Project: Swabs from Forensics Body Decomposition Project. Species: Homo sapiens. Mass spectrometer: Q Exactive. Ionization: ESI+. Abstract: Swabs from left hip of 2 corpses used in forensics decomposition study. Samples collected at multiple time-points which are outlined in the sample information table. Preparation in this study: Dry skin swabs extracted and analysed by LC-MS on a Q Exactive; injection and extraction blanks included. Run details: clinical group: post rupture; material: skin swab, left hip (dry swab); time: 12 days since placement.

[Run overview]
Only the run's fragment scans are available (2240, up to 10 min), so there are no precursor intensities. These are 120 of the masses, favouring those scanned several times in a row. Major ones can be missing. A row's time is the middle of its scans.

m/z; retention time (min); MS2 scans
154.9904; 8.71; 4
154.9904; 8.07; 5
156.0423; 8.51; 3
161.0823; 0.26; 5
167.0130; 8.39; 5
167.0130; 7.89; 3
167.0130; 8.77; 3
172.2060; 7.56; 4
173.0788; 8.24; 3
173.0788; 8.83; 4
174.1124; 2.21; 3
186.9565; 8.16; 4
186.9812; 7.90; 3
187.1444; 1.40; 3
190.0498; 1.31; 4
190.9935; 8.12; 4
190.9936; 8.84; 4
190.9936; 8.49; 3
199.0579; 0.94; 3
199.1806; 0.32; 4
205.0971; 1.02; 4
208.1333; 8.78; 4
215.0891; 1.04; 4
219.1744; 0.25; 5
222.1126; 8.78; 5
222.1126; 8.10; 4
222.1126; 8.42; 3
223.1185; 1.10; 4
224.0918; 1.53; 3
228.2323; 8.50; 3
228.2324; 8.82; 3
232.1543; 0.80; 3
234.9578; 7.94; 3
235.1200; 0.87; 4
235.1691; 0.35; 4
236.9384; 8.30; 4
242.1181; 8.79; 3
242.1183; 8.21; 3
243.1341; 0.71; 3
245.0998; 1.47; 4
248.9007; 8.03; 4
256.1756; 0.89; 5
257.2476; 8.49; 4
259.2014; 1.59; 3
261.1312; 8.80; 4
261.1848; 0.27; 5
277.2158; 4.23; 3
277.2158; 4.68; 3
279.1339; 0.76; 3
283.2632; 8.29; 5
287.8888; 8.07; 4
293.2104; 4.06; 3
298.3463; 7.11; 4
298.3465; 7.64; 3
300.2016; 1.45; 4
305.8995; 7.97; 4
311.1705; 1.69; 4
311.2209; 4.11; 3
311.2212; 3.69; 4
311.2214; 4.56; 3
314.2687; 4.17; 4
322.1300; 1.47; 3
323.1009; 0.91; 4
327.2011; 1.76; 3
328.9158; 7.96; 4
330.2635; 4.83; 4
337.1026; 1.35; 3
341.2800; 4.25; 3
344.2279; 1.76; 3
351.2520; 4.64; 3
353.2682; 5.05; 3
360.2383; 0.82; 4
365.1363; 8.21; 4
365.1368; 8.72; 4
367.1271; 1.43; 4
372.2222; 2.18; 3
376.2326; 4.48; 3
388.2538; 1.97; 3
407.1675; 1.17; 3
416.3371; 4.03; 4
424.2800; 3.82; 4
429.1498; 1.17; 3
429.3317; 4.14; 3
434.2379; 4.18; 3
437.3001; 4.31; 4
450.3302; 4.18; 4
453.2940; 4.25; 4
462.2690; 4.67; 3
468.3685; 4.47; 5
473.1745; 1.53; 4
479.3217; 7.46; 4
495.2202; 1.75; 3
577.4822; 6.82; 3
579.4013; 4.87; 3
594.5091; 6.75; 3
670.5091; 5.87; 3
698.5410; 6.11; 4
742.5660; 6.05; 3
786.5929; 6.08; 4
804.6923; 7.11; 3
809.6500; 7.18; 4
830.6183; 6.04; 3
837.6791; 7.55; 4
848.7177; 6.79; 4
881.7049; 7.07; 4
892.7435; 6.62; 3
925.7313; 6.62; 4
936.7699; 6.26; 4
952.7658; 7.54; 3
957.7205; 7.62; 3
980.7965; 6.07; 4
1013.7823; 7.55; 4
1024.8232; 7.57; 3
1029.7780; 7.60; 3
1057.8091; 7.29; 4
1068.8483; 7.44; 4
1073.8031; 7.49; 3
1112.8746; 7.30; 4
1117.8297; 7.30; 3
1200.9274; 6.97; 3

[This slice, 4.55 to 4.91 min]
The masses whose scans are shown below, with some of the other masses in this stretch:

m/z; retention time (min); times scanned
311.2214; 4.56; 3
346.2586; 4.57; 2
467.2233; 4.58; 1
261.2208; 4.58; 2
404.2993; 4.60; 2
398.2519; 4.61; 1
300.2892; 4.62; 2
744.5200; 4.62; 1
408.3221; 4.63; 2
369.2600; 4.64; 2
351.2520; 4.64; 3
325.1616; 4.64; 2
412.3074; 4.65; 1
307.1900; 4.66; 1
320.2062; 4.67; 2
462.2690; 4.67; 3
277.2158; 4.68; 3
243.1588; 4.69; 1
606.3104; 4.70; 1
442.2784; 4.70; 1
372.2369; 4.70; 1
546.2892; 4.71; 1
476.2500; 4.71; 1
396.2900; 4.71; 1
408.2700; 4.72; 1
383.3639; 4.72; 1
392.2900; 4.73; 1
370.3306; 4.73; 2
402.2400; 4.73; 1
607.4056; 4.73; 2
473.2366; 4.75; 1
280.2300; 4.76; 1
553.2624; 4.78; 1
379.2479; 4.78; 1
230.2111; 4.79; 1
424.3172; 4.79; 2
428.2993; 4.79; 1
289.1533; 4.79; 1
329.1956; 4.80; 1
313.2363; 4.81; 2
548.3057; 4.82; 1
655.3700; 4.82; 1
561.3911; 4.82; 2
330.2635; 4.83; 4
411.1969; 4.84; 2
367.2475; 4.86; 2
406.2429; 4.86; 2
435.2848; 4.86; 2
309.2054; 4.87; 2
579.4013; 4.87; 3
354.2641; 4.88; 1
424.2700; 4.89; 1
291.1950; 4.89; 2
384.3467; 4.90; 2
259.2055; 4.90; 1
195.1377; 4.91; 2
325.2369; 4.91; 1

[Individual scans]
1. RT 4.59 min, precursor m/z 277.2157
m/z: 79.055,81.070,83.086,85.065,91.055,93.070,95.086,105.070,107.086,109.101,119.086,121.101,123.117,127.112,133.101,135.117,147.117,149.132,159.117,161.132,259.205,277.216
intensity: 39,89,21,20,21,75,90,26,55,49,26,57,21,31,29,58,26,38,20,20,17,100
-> Composition C18H29O2+; not identified further.
Peak assignments:
277.216 precursor
259.205 C18H27O+ (H2O lost)
161.132 C12H17+
159.117 C12H15+
149.132 C11H17+
147.117 C11H15+
135.117 C10H15+
127.112 C8H15O+
123.117 C9H15+
121.101 C9H13+
119.086 C9H11+
109.101 C8H13+
107.086 C8H11+
105.070 C8H9+
95.086 C7H11+
93.070 C7H9+
91.055 C7H7+
85.065 C5H9O+
83.086 C6H11+
81.070 C6H9+
79.055 C6H7+

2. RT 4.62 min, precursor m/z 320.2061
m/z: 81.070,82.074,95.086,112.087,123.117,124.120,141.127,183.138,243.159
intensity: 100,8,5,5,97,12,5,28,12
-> C15H30NO6+; most likely C15H26O6 as [M+NH4]+. No structure assigned.
Peak assignments:
243.159 C13H23O4+ (C2H7NO2 lost)
183.138 C11H19O2+
141.127 C9H17O+
123.117 C9H15+
95.086 C7H11+
81.070 C6H9+
Candidates for C15H26O6 [M+NH4]+, with the chance of each:
2,2-bis(acetyloxymethyl)heptyl acetate, CCCCCC(COC(C)=O)(COC(C)=O)COC(C)=O (32%)
(6,7-diacetyloxy-5-ethylheptyl) acetate, CCC(CCCCOC(C)=O)C(COC(C)=O)OC(C)=O (4%)
CCCCCCC(OC(C)=O)C(COC(C)=O)OC(C)=O (in silico) (4%)
none of these (60%)

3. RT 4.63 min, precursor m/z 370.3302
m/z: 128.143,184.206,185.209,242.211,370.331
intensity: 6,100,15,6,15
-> Composition C22H44NO3+; not identified further.
Peak assignments:
370.331 precursor
242.211 C14H28NO2+
184.206 C12H26N+
128.143 C8H18N+

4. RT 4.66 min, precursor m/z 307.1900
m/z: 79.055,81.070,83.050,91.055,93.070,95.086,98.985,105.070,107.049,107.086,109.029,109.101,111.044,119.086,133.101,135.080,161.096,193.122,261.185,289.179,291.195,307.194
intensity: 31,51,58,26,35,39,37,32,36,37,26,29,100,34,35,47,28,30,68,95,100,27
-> Tentatively the lipid FA 18:5;O2 (C18H26O4, [M+H]+).
Peak assignments:
307.194 precursor
289.179 C18H25O3+ (H2O lost)
261.185 C17H25O2+ (CH2O2 lost)
193.122 C12H17O2+
161.096 C11H13O+
135.080 C9H11O+
119.086 C9H11+
111.044 C6H7O2+
109.101 C8H13+
109.029 C6H5O2+
107.086 C8H11+
107.049 C7H7O+
105.070 C8H9+
95.086 C7H11+
93.070 C7H9+
91.055 C7H7+
83.050 C5H7O+
81.070 C6H9+
79.055 C6H7+

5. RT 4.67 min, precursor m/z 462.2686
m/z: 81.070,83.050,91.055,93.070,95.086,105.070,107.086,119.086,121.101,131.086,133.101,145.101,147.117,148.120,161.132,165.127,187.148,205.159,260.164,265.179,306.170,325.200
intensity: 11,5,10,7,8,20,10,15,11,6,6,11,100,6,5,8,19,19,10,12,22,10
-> C22H40NO9+; most likely C22H36O9 as [M+NH4]+. No structure assigned. Likely class: Carboxylic acids and derivatives.
Peak assignments:
325.200 C18H29O5+
265.179 C16H25O3+
205.159 C14H21O+
187.148 C14H19+
165.127 C11H17O+
161.132 C12H17+
147.117 C11H15+
145.101 C11H13+
131.086 C10H11+
121.101 C9H13+
119.086 C9H11+
107.086 C8H11+
105.070 C8H9+
95.086 C7H11+
93.070 C7H9+
91.055 C7H7+
83.050 C5H7O+
81.070 C6H9+

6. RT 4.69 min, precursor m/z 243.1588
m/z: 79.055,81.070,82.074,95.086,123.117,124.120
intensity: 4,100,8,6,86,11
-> C13H23O4+; most likely C13H22O4 as [M+H]+. No structure assigned.
Peak assignments:
123.117 C9H15+
95.086 C7H11+
81.070 C6H9+
79.055 C6H7+

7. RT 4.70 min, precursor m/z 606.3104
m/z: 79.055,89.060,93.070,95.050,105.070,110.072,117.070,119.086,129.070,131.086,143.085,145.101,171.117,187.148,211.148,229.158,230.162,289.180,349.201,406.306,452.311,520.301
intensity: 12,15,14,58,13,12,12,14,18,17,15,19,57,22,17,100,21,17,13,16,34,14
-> C28H48NO13+; most likely C28H44O13 as [M+NH4]+. No structure assigned.
Peak assignments:
452.311 C26H44O6+•
406.306 C25H42O4+•
349.201 C20H29O5+
289.180 C18H25O3+
229.158 C16H21O+
211.148 C16H19+
187.148 C14H19+
171.117 C13H15+
145.101 C11H13+
143.085 C11H11+
131.086 C10H11+
129.070 C10H9+
119.086 C9H11+
117.070 C9H9+
105.070 C8H9+
95.050 C6H7O+
93.070 C7H9+
89.060 C4H9O2+
79.055 C6H7+

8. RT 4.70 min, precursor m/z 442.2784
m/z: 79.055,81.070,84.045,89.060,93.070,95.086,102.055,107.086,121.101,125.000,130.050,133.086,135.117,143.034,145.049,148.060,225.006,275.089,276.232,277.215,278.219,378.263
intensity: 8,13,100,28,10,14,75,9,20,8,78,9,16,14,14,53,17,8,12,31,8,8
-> C23H40NO7+; most likely C23H39NO7 as [M+H]+. No structure assigned. Likely class: Carboxylic acids and derivatives.
Peak assignments:
378.263 C22H36NO4+ (CH2O2 + H2O lost)
277.215 C18H29O2+
276.232 C18H30NO+
148.060 C5H10NO4+
145.049 C6H9O4+
143.034 C6H7O4+
135.117 C10H15+
130.050 C5H8NO3+
121.101 C9H13+
107.086 C8H11+
102.055 C4H8NO2+
95.086 C7H11+
93.070 C7H9+
89.060 C4H9O2+
84.045 C4H6NO+
81.070 C6H9+
79.055 C6H7+

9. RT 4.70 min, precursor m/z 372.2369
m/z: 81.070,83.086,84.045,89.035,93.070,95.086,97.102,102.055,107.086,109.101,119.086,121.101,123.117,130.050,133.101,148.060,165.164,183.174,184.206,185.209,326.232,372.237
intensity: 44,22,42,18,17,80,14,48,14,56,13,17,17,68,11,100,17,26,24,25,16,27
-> C19H34NO6+; most likely C19H33NO6 as [M+H]+. No structure assigned. Likely class: Carboxylic acids and derivatives.
Peak assignments:
372.237 precursor
326.232 C18H32NO4+ (CH2O2 lost)
184.206 C12H26N+
183.174 C12H23O+
165.164 C12H21+
148.060 C5H10NO4+
130.050 C5H8NO3+
123.117 C9H15+
121.101 C9H13+
119.086 C9H11+
109.101 C8H13+
107.086 C8H11+
102.055 C4H8NO2+
97.102 C7H13+
95.086 C7H11+
93.070 C7H9+
84.045 C4H6NO+
83.086 C6H11+
81.070 C6H9+

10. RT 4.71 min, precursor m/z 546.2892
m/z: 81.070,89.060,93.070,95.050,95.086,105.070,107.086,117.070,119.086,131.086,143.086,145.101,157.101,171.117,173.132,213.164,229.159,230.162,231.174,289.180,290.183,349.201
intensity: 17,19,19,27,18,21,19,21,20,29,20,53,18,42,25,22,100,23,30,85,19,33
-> C26H44NO11+; most likely C26H40O11 as [M+NH4]+. No structure assigned.
Peak assignments:
349.201 C20H29O5+
289.180 C18H25O3+
231.174 C16H23O+
229.159 C16H21O+
213.164 C16H21+
173.132 C13H17+
171.117 C13H15+
157.101 C12H13+
145.101 C11H13+
143.086 C11H11+
131.086 C10H11+
119.086 C9H11+
117.070 C9H9+
107.086 C8H11+
105.070 C8H9+
95.086 C7H11+
95.050 C6H7O+
93.070 C7H9+
89.060 C4H9O2+
81.070 C6H9+

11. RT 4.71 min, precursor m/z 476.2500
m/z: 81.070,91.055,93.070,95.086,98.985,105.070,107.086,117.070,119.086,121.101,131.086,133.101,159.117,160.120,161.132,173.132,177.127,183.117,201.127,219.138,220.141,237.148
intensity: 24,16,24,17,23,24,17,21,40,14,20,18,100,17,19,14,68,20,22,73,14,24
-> C22H38NO10+; most likely C22H34O10 as [M+NH4]+. No structure assigned.
Peak assignments:
237.148 C14H21O3+
219.138 C14H19O2+
201.127 C14H17O+
183.117 C14H15+
177.127 C12H17O+
173.132 C13H17+
161.132 C12H17+
159.117 C12H15+
131.086 C10H11+
121.101 C9H13+
119.086 C9H11+
117.070 C9H9+
107.086 C8H11+
105.070 C8H9+
95.086 C7H11+
93.070 C7H9+
91.055 C7H7+
81.070 C6H9+

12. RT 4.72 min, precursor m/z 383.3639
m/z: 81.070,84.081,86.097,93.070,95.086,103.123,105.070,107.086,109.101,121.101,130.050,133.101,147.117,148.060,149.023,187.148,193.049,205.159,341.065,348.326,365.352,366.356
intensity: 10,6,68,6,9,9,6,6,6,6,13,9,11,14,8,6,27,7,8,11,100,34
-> C23H47N2O2+; most likely C23H46N2O2 as [M+H]+. No structure assigned. Likely class: Fatty Acyls.
Peak assignments:
365.352 C23H45N2O+ (H2O lost)
348.326 C23H42NO+ (H2O + NH3 lost)
205.159 C14H21O+
187.148 C14H19+
147.117 C11H15+
121.101 C9H13+
109.101 C8H13+
107.086 C8H11+
105.070 C8H9+
103.123 C5H15N2+
95.086 C7H11+
93.070 C7H9+
86.097 C5H12N+
84.081 C5H10N+
81.070 C6H9+

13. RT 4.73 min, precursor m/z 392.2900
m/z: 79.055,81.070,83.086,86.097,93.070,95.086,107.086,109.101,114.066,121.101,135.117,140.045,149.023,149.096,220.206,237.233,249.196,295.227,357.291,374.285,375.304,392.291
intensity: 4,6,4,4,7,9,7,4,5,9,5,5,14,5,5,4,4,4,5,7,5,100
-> Tentative composition C22H38N3O3+.
Peak assignments:
392.291 precursor
295.227 C18H31O3+ (C4H7N3 lost)
249.196 C15H25N2O+
237.233 C15H29N2+
220.206 C15H26N+
149.096 C10H13O+
149.023 C8H5O3+
140.045 C5H6N3O2+
135.117 C10H15+
121.101 C9H13+
114.066 C4H8N3O+
109.101 C8H13+
107.086 C8H11+
95.086 C7H11+
93.070 C7H9+
86.097 C5H12N+
83.086 C6H11+
81.070 C6H9+
79.055 C6H7+

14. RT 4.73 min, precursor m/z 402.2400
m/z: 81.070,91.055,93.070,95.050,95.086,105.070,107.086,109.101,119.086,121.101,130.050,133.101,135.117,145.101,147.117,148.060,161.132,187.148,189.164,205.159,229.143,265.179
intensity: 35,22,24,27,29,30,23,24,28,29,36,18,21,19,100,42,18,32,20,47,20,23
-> By mass alone: 161.132 C12H17+, 147.117 C11H15+, 145.101 C11H13+, 135.117 C10H15+, 130.050 C5H8NO3+, 121.101 C9H13+, 119.086 C9H11+, 109.101 C8H13+, 107.086 C8H11+, 105.070 C8H9+, 95.086 C7H11+, 95.050 C6H7O+, 93.070 C7H9+, 91.055 C7H7+, 81.070 C6H9+. Tentative formulas, best first: C20H37NO5P+, score 0.13.

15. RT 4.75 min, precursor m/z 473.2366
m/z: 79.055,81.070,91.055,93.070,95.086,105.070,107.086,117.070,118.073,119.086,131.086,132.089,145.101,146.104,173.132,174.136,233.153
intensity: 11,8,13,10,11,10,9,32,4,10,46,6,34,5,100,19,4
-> C23H37O10+; most likely C23H36O10 as [M+H]+. No structure assigned.
Peak assignments:
233.153 C15H21O2+
173.132 C13H17+
145.101 C11H13+
131.086 C10H11+
119.086 C9H11+
117.070 C9H9+
107.086 C8H11+
105.070 C8H9+
95.086 C7H11+
93.070 C7H9+
91.055 C7H7+
81.070 C6H9+
79.055 C6H7+
Candidates for C23H36O10 [M+H]+, with the chance of each:
C=CCC(CC(CC(CC(CC(C)OC(C)=O)OC(C)=O)OC(C)=O)OC(C)=O)OC(C)=O (11%)
none of these (89%)

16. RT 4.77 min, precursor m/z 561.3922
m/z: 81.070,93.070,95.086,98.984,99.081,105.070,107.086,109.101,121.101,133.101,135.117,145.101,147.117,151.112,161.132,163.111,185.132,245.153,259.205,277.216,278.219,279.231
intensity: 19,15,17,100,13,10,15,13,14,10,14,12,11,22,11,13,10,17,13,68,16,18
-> By mass alone: 161.132 C12H17+, 147.117 C11H15+, 145.101 C11H13+, 135.117 C10H15+, 121.101 C9H13+, 109.101 C8H13+, 107.086 C8H11+, 105.070 C8H9+, 95.086 C7H11+, 93.070 C7H9+, 81.070 C6H9+. Tentative formulas, best first: C30H58O7P+, score 0.32.

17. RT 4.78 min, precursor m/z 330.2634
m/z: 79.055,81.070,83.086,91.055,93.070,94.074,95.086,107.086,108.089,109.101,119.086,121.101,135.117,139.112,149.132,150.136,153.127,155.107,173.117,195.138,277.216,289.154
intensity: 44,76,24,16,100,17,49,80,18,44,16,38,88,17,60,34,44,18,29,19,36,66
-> C18H36NO4+; most likely C18H32O4 as [M+NH4]+. No structure assigned. Likely class: Fatty Acyls.
Peak assignments:
277.216 C18H29O2+ (2 H2O + NH3 lost)
173.117 C9H17O3+
155.107 C9H15O2+
153.127 C10H17O+
149.132 C11H17+
139.112 C9H15O+
135.117 C10H15+
121.101 C9H13+
119.086 C9H11+
109.101 C8H13+
107.086 C8H11+
95.086 C7H11+
93.070 C7H9+
91.055 C7H7+
83.086 C6H11+
81.070 C6H9+
79.055 C6H7+

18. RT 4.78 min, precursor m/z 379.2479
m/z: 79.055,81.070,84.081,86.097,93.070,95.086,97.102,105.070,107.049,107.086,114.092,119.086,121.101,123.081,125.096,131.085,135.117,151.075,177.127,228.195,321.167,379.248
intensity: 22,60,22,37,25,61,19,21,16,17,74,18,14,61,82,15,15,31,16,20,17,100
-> By mass alone: 135.117 C10H15+, 131.085 C10H11+, 121.101 C9H13+, 119.086 C9H11+, 107.086 C8H11+, 105.070 C8H9+, 97.102 C7H13+, 95.086 C7H11+, 93.070 C7H9+, 86.097 C5H12N+, 84.081 C5H10N+, 81.070 C6H9+, 79.055 C6H7+. Tentative formulas, best first: C23H31N4O+, score 0.08.

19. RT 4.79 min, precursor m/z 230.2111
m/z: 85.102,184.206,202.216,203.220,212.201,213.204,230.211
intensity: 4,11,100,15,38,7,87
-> C13H28NO2+; most likely C13H27NO2 as [M+H]+. No structure assigned.
Peak assignments:
230.211 precursor
212.201 C13H26NO+ (H2O lost)
202.216 C12H28NO+ (CO lost)
184.206 C12H26N+ (CH2O2 lost)
85.102 C6H13+

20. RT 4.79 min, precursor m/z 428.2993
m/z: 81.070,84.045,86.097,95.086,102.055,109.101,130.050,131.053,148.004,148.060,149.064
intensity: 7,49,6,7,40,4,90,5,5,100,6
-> C23H42NO6+; most likely C23H41NO6 as [M+H]+. No structure assigned. Likely class: Carboxylic acids and derivatives.
Peak assignments:
148.060 C5H10NO4+
130.050 C5H8NO3+
109.101 C8H13+
102.055 C4H8NO2+
95.086 C7H11+
86.097 C5H12N+
84.045 C4H6NO+
81.070 C6H9+

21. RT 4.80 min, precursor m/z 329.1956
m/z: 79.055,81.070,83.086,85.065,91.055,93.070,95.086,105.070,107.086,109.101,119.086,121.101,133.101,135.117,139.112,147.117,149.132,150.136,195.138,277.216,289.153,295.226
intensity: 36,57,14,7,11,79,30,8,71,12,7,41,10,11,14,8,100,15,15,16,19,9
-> C17H29O6+; most likely C17H28O6 as [M+H]+. No structure assigned.
Peak assignments:
195.138 C12H19O2+
149.132 C11H17+
147.117 C11H15+
139.112 C9H15O+
135.117 C10H15+
121.101 C9H13+
119.086 C9H11+
109.101 C8H13+
107.086 C8H11+
105.070 C8H9+
95.086 C7H11+
93.070 C7H9+
91.055 C7H7+
85.065 C5H9O+
83.086 C6H11+
81.070 C6H9+
79.055 C6H7+

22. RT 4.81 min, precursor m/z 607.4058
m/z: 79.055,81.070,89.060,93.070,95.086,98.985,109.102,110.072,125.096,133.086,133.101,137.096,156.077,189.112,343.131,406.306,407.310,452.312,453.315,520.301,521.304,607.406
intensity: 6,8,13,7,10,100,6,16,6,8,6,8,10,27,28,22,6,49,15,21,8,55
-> By mass alone: 156.077 C6H10N3O2+, 109.102 C8H13+, 95.086 C7H11+, 93.070 C7H9+, 89.060 C4H9O2+, 81.070 C6H9+, 79.055 C6H7+.

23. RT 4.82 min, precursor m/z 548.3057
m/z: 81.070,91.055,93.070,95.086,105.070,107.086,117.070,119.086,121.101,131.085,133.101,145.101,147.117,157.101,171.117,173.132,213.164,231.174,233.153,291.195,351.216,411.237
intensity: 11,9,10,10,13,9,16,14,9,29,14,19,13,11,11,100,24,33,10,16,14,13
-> C26H46NO11+; most likely C26H42O11 as [M+NH4]+. No structure assigned.
Peak assignments:
411.237 C22H35O7+
351.216 C20H31O5+
291.195 C18H27O3+
233.153 C15H21O2+
231.174 C16H23O+
213.164 C16H21+
173.132 C13H17+
171.117 C13H15+
157.101 C12H13+
147.117 C11H15+
145.101 C11H13+
131.085 C10H11+
121.101 C9H13+
119.086 C9H11+
117.070 C9H9+
107.086 C8H11+
105.070 C8H9+
95.086 C7H11+
93.070 C7H9+
91.055 C7H7+
81.070 C6H9+

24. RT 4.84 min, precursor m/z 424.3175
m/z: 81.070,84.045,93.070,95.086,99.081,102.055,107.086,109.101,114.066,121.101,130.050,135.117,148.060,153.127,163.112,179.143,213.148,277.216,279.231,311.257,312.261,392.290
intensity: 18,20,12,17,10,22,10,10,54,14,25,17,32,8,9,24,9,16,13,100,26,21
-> By mass alone: 135.117 C10H15+, 130.050 C5H8NO3+, 121.101 C9H13+, 109.101 C8H13+, 107.086 C8H11+, 102.055 C4H8NO2+, 95.086 C7H11+, 93.070 C7H9+, 84.045 C4H6NO+, 81.070 C6H9+. Tentative formulas, best first: C23H42N3O4+, score 0.17.

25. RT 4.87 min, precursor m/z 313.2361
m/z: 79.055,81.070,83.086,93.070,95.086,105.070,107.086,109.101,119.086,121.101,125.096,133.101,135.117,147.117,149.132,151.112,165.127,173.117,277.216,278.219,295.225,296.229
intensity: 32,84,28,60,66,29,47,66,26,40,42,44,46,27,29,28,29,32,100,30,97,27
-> Appears at about the same time as scan 17, and together they fit one molecule, C18H32O4, as [M+NH4]+ there and [M+H]+ here. So this ion is probably C18H33O4+.
Peak assignments:
277.216 C18H29O2+ (2 H2O lost)
173.117 C9H17O3+
165.127 C11H17O+
151.112 C10H15O+
149.132 C11H17+
147.117 C11H15+
135.117 C10H15+
125.096 C8H13O+
121.101 C9H13+
119.086 C9H11+
109.101 C8H13+
107.086 C8H11+
105.070 C8H9+
95.086 C7H11+
93.070 C7H9+
83.086 C6H11+
81.070 C6H9+
79.055 C6H7+

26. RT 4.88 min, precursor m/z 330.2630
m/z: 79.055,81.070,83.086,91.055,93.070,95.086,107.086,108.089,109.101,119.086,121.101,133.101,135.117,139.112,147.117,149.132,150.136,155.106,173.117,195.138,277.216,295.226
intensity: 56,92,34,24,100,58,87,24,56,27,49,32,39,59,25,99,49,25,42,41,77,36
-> C18H36NO4+; most likely C18H32O4 as [M+NH4]+. No structure assigned.
Peak assignments:
295.226 C18H31O3+ (H2O + NH3 lost)
277.216 C18H29O2+ (2 H2O + NH3 lost)
173.117 C9H17O3+
155.106 C9H15O2+
149.132 C11H17+
147.117 C11H15+
139.112 C9H15O+
135.117 C10H15+
121.101 C9H13+
119.086 C9H11+
109.101 C8H13+
107.086 C8H11+
95.086 C7H11+
93.070 C7H9+
91.055 C7H7+
83.086 C6H11+
81.070 C6H9+
79.055 C6H7+

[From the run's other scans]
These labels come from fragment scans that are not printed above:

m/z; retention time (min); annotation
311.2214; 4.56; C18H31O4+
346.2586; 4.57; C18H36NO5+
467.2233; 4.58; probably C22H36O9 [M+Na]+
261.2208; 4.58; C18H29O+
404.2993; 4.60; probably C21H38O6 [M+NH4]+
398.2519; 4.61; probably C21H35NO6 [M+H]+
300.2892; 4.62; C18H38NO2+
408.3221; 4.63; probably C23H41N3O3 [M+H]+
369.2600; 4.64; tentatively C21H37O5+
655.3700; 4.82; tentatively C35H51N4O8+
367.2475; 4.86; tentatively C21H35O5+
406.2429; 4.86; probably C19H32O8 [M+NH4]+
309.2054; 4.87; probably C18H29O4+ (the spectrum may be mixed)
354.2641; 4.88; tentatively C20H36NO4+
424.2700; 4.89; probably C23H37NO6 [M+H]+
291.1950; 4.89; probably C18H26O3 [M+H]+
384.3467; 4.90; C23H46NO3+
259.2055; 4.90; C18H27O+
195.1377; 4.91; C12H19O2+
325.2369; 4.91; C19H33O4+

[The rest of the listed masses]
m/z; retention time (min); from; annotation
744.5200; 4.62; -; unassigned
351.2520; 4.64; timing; probably [M+H-2H2O]+ of the molecule that gives 404.2993 (C21H38O6)
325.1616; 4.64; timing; probably [M+Na]+ of the molecule that gives 320.2062 (C15H26O6)
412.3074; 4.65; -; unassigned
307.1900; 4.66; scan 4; tentatively FA 18:5;O2, C18H26O4 [M+H]+
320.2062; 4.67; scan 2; probably C15H26O6 [M+NH4]+
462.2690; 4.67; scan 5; probably C22H36O9 [M+NH4]+
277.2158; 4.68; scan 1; C18H29O2+
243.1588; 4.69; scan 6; probably C13H22O4 [M+H]+
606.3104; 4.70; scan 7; probably C28H44O13 [M+NH4]+
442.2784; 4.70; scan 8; probably C23H39NO7 [M+H]+
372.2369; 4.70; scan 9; probably C19H33NO6 [M+H]+
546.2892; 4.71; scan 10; probably C26H40O11 [M+NH4]+
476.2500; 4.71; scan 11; probably C22H34O10 [M+NH4]+
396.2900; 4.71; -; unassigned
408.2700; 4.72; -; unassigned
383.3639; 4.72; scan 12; probably C23H46N2O2 [M+H]+
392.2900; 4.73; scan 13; tentatively C22H38N3O3+
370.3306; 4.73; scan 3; C22H44NO3+
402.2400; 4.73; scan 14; unassigned
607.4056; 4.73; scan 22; unassigned
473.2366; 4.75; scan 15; probably C23H36O10 [M+H]+
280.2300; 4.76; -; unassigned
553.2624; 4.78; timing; probably [M+Na]+ of the molecule that gives 548.3057 (C26H42O11)
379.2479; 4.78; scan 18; unassigned
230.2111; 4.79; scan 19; probably C13H27NO2 [M+H]+
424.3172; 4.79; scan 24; unassigned
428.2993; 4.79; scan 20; probably C23H41NO6 [M+H]+
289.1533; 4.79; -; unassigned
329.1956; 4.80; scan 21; probably C17H28O6 [M+H]+
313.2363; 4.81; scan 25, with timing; probably [M+H]+ of the molecule that gives 330.2635 (C18H32O4)
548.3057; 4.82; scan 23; probably C26H42O11 [M+NH4]+
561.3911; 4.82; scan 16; unassigned
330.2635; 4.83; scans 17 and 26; probably C18H32O4 [M+NH4]+
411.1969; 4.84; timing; probably [M+Na]+ of the molecule that gives 406.2429 (C19H32O8)
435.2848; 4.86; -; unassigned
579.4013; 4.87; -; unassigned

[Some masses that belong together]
- At 4.60 min, 2 masses probably come from one molecule, C21H38O6: 404.2993 [M+NH4]+ and 351.2520 [M+H-2H2O]+.
- At 4.67 min, 2 masses probably come from one molecule, C15H26O6: 320.2062 [M+NH4]+ and 325.1616 [M+Na]+.
- At 4.82 min, 2 masses probably come from one molecule, C26H42O11: 548.3057 [M+NH4]+ and 553.2624 [M+Na]+.
- At 4.83 min, 2 masses probably come from one molecule, C18H32O4: 330.2635 [M+NH4]+ and 313.2363 [M+H]+.
- At 4.86 min, 2 masses probably come from one molecule, C19H32O8: 406.2429 [M+NH4]+ and 411.1969 [M+Na]+.